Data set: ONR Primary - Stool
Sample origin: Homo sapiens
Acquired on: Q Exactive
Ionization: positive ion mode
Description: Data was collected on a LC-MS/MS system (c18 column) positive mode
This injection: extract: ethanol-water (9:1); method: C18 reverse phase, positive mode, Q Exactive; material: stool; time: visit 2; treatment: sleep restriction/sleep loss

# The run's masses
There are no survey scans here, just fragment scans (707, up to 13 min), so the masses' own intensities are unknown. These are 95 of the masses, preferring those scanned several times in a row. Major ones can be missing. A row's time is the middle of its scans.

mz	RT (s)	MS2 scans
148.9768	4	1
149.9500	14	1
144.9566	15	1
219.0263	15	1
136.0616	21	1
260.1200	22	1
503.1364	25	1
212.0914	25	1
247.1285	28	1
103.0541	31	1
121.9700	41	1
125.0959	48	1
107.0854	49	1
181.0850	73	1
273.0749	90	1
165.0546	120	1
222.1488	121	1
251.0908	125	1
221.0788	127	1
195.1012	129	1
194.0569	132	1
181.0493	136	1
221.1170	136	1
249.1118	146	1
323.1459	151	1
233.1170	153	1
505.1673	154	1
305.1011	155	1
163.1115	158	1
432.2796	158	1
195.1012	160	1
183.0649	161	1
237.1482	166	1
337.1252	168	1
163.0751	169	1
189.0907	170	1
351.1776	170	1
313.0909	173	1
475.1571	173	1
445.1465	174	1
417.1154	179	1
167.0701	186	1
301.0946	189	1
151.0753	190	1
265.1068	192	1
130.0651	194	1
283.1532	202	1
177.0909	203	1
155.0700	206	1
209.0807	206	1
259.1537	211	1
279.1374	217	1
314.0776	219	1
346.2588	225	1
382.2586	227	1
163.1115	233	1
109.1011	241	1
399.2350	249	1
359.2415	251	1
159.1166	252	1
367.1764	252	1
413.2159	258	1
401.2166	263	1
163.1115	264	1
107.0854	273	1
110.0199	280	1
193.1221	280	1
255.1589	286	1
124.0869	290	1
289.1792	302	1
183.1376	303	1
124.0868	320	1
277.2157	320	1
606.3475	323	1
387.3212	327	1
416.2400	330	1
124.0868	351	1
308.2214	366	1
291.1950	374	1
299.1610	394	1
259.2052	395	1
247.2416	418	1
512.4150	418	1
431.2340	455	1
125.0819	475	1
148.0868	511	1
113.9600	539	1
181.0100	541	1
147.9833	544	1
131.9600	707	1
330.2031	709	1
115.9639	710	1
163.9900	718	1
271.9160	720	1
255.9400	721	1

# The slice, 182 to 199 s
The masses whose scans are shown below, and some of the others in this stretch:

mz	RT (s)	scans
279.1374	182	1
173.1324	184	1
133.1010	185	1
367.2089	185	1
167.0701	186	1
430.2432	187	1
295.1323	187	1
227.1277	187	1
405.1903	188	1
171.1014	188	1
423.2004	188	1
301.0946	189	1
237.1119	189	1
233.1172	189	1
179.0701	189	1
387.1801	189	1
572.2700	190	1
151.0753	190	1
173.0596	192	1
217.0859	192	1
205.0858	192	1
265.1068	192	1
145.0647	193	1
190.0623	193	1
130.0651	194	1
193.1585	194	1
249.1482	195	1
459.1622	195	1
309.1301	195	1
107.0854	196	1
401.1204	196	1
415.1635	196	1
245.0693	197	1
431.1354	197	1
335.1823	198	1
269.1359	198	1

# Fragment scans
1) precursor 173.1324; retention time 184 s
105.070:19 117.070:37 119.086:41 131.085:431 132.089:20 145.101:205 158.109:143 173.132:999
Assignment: The ion is C13H17+. Estimated probability 1.00.
Annotated peaks: m/z 105.070 C8H9+; m/z 117.070 C9H9+; m/z 119.086 C9H11+; m/z 131.085 C10H11+; m/z 145.101 C11H13+; m/z 158.109 C12H14+•; m/z 173.132 C13H17+ precursor
Chance of each structure: 4,6,7-trimethyl-1,2,3,4-tetrahydronaphthalen-1-ol, Cc1cc2c(cc1C)C(O)CCC2C as [M+H-H2O]+ (0.10); 2,2,4,7-tetramethyl-1,3-dihydroinden-1-ol, Cc1ccc(C)c2c1CC(C)(C)C2O as [M+H-H2O]+ (0.04); 1,1,6-Trimethyl-1,2-dihydronaphthalene, Cc1ccc2c(c1)C=CCC2(C)C as [M+H]+ (0.03); other (0.83)

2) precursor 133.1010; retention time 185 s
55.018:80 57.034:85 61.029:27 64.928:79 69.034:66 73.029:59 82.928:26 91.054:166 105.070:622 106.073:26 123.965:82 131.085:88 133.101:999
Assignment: The ion is C10H13+. Estimated probability 0.99.
Annotated peaks: m/z 91.054 C7H7+; m/z 105.070 C8H9+; m/z 133.101 C10H13+ precursor

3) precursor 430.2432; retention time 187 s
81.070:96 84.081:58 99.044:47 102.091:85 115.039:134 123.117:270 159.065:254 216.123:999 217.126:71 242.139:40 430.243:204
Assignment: The ion is C21H36NO8+. Estimated probability 0.99. Class: Carboxylic acids and derivatives.
Annotated peaks: m/z 81.070 C6H9+; m/z 84.081 C5H10N+; m/z 99.044 C5H7O2+; m/z 102.091 C5H12NO+; m/z 115.039 C5H7O3+; m/z 123.117 C9H15+; m/z 159.065 C7H11O4+; m/z 216.123 C10H18NO4+; m/z 242.139 C12H20NO4+; m/z 430.243 C21H36NO8+ precursor

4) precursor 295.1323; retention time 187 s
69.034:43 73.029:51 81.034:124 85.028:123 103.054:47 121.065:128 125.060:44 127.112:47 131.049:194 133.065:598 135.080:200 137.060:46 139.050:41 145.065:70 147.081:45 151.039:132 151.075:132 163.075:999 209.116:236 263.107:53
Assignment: The ion is C19H19O3+. Estimated probability 0.99.
Annotated peaks: m/z 69.034 C4H5O+; m/z 73.029 C3H5O2+; m/z 81.034 C5H5O+; m/z 85.028 C4H5O2+; m/z 103.054 C8H7+; m/z 121.065 C8H9O+; m/z 125.060 C7H9O2+; m/z 131.049 C9H7O+; m/z 133.065 C9H9O+; m/z 135.080 C9H11O+; m/z 137.060 C8H9O2+; m/z 145.065 C10H9O+; m/z 147.081 C10H11O+; m/z 151.039 C8H7O3+; m/z 151.075 C9H11O2+; m/z 163.075 C10H11O2+; m/z 263.107 C18H15O2+

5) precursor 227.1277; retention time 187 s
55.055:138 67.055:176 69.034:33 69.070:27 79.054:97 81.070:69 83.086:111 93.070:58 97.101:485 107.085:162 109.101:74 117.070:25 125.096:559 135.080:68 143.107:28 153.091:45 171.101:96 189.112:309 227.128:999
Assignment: The ion is C12H19O4+. Possibly formed in the source. Estimated probability 1.00.
Annotated peaks: m/z 55.055 C4H7+; m/z 67.055 C5H7+; m/z 69.034 C4H5O+; m/z 69.070 C5H9+; m/z 79.054 C6H7+; m/z 81.070 C6H9+; m/z 83.086 C6H11+; m/z 93.070 C7H9+; m/z 97.101 C7H13+; m/z 107.085 C8H11+; m/z 109.101 C8H13+; m/z 117.070 C9H9+; m/z 125.096 C8H13O+; m/z 135.080 C9H11O+; m/z 143.107 C8H15O2+; m/z 153.091 C9H13O2+; m/z 171.101 C9H15O3+; m/z 189.112 C9H17O4+; m/z 227.128 C12H19O4+ precursor

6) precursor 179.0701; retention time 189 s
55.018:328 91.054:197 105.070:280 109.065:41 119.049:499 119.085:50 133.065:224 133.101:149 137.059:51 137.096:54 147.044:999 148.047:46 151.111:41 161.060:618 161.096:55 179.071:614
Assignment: [M+H]+ of Coniferyl aldehyde (C10H10O3); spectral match. COc1cc(C=CC=O)ccc1O. Class: Benzenoids / Phenols.
Annotated peaks: m/z 55.018 C3H3O+; m/z 91.054 C7H7+ benzyl/tropylium; m/z 105.070 C8H9+; m/z 109.065 C7H9O+; m/z 119.049 C8H7O+; m/z 133.065 C9H9O+; m/z 137.059 C8H9O2+; m/z 147.044 C9H7O2+ coumaroyl acylium; m/z 161.060 C10H9O2+; m/z 179.071 C10H11O3+ precursor

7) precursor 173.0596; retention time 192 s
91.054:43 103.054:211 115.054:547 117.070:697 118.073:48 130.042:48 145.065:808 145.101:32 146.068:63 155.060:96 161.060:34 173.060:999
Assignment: The ion is C11H9O2+. Estimated probability 1.00.
Annotated peaks: m/z 91.054 C7H7+; m/z 103.054 C8H7+; m/z 115.054 C9H7+; m/z 117.070 C9H9+; m/z 145.065 C10H9O+; m/z 173.060 C11H9O2+ precursor

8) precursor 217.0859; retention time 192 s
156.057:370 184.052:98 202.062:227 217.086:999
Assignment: The ion is C13H13O3+. Possibly formed in the source. Estimated probability 1.00.
Annotated peaks: m/z 156.057 C11H8O+•; m/z 184.052 C12H8O2+•; m/z 202.062 C12H10O3+•; m/z 217.086 C13H13O3+ precursor

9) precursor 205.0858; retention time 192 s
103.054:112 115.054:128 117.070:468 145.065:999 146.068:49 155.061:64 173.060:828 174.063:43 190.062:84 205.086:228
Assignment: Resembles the [M+H-H2O]+ spectrum of Sinapyl alcohol (COc1cc(C=CCO)cc(OC)c1O, m/z 193.0859); the precursor differs by +C. Ion formula C12H13O3+.
Annotated peaks: m/z 103.054 C8H7+; m/z 115.054 C9H7+; m/z 117.070 C9H9+; m/z 145.065 C10H9O+; m/z 173.060 C11H9O2+; m/z 205.086 C12H13O3+ precursor

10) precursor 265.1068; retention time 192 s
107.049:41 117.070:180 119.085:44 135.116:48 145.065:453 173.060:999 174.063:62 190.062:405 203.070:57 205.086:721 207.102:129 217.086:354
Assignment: The ion is C14H17O5+. Estimated probability 1.00.
Annotated peaks: m/z 107.049 C7H7O+; m/z 117.070 C9H9+; m/z 119.085 C9H11+; m/z 135.116 C10H15+; m/z 145.065 C10H9O+; m/z 173.060 C11H9O2+; m/z 190.062 C11H10O3+•; m/z 203.070 C12H11O3+; m/z 205.086 C12H13O3+; m/z 207.102 C12H15O3+; m/z 217.086 C13H13O3+

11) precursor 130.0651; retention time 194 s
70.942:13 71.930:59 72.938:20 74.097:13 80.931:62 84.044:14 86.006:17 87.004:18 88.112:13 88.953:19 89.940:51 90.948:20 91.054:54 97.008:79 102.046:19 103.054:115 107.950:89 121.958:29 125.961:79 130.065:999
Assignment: The ion is C9H8N+.

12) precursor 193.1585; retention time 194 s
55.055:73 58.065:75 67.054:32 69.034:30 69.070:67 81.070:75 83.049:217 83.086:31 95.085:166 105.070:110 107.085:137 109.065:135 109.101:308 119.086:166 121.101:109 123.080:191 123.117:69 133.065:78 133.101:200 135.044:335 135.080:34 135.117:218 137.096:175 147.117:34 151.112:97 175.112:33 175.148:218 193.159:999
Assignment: C13H21O+; most likely C13H20O as [M+H]+. No structure assigned. Estimated probability 0.77.
Annotated peaks: m/z 55.055 C4H7+; m/z 67.054 C5H7+; m/z 69.034 C4H5O+; m/z 69.070 C5H9+; m/z 81.070 C6H9+; m/z 83.049 C5H7O+; m/z 83.086 C6H11+; m/z 95.085 C7H11+; m/z 105.070 C8H9+; m/z 107.085 C8H11+; m/z 109.065 C7H9O+; m/z 109.101 C8H13+; m/z 119.086 C9H11+; m/z 121.101 C9H13+; m/z 123.080 C8H11O+; m/z 123.117 C9H15+; m/z 133.101 C10H13+; m/z 135.080 C9H11O+; m/z 135.117 C10H15+; m/z 137.096 C9H13O+; m/z 147.117 C11H15+; m/z 151.112 C10H15O+; m/z 175.148 C13H19+; m/z 193.159 C13H21O+ precursor

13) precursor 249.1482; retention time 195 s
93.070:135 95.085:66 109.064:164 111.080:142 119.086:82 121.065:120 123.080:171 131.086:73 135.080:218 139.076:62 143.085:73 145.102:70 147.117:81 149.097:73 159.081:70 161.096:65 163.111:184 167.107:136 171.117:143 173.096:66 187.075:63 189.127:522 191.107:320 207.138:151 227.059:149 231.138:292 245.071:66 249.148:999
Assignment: The ion is C15H21O3+. Estimated probability 1.00.
Annotated peaks: m/z 93.070 C7H9+; m/z 95.085 C7H11+; m/z 109.064 C7H9O+; m/z 111.080 C7H11O+; m/z 119.086 C9H11+; m/z 121.065 C8H9O+; m/z 123.080 C8H11O+; m/z 131.086 C10H11+; m/z 135.080 C9H11O+; m/z 139.076 C8H11O2+; m/z 143.085 C11H11+; m/z 145.102 C11H13+; m/z 147.117 C11H15+; m/z 149.097 C10H13O+; m/z 159.081 C11H11O+; m/z 161.096 C11H13O+; m/z 163.111 C11H15O+; m/z 167.107 C10H15O2+; m/z 171.117 C13H15+; m/z 173.096 C12H13O+; m/z 187.075 C12H11O2+; m/z 189.127 C13H17O+; m/z 191.107 C12H15O2+; m/z 207.138 C13H19O2+; m/z 231.138 C15H19O2+; m/z 249.148 C15H21O3+ precursor

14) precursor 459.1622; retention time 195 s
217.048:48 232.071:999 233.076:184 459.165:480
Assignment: C22H28NaO9+; most likely C22H28O9 as [M+Na]+. No structure assigned. Estimated probability 0.97.
Annotated peaks: m/z 217.048 C10H10NaO4+; m/z 232.071 C11H13NaO4+•; m/z 459.165 C22H28NaO9+ precursor
Chance of each structure for C22H28O9 [M+Na]+: COc1cc(C(O)C(CO)Oc2c(OC)cc(C=CCO)cc2OC)cc(OC)c1O (0.49); other (0.51)

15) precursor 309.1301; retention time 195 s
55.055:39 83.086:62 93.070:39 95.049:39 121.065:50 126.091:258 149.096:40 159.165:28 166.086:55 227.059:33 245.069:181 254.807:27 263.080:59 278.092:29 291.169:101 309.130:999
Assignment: Ion formula probably C14H22NaO6+. This ion alone may not settle the call.

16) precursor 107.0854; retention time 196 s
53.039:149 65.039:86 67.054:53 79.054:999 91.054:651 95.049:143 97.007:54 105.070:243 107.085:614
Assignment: The ion is C8H11+. Estimated probability 1.00.
Annotated peaks: m/z 53.039 C4H5+; m/z 65.039 C5H5+; m/z 67.054 C5H7+; m/z 79.054 C6H7+; m/z 91.054 C7H7+; m/z 107.085 C8H11+ precursor

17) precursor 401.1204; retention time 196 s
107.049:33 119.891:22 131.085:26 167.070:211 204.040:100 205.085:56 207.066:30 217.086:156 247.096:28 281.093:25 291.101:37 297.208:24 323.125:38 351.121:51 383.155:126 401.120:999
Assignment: C19H22NaO8+; most likely C19H22O8 as [M+Na]+. No structure assigned. Estimated probability 0.75.
Annotated peaks: m/z 107.049 C7H7O+; m/z 131.085 C10H11+; m/z 167.070 C9H11O3+; m/z 204.040 C9H9NaO4+•; m/z 205.085 C12H13O3+; m/z 207.066 C11H11O4+; m/z 217.086 C13H13O3+; m/z 247.096 C14H15O4+; m/z 323.125 C18H20NaO4+; m/z 401.120 C19H22NaO8+ precursor

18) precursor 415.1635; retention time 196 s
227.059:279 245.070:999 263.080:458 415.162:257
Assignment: Tentative formulas, best first: C17H27N4O6S+ 0.10.

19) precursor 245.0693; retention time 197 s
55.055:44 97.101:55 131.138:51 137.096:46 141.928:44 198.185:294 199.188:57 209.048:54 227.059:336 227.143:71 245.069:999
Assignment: Likely metal adduct ion. This scan alone may not settle the call. Estimated probability 0.90.

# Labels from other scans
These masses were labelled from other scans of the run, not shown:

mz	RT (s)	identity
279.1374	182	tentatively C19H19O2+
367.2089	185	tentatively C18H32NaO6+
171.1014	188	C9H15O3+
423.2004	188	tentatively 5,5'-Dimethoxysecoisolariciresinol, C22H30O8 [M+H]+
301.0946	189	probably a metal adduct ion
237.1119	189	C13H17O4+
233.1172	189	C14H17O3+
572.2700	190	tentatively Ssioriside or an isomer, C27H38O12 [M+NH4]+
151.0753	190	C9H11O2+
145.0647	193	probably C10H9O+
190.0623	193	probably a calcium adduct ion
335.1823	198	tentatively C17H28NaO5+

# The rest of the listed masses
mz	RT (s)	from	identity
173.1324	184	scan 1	C13H17+
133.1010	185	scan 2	C10H13+
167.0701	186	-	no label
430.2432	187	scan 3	C21H36NO8+
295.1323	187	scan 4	C19H19O3+
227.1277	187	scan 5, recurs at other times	C12H19O4+ (perhaps background, or a peak's tail)
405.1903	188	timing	probably [M+H-H2O]+ of the molecule that gives 423.2004 (tentatively 5,5'-Dimethoxysecoisolariciresinol)
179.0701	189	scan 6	putatively Coniferyl aldehyde, C10H10O3 [M+H]+
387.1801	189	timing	probably [M+H-2H2O]+ of the molecule that gives 423.2004 (tentatively 5,5'-Dimethoxysecoisolariciresinol)
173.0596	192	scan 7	C11H9O2+
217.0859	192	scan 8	C13H13O3+
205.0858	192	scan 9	C12H13O3+
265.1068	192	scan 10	C14H17O5+
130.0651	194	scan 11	probably C9H8N+
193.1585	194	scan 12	probably C13H20O [M+H]+
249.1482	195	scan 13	C15H21O3+
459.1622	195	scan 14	probably C22H28O9 [M+Na]+
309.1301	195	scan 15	tentatively C14H22NaO6+
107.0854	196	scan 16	C8H11+
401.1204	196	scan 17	probably C19H22O8 [M+Na]+
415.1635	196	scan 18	no label
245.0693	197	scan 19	probably a metal adduct ion
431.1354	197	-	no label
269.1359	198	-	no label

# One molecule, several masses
- At 188 s, 3 masses probably come from one molecule, tentatively 5,5'-Dimethoxysecoisolariciresinol (C22H30O8): 423.2004 [M+H]+, 405.1903 [M+H-H2O]+ and 387.1801 [M+H-2H2O]+.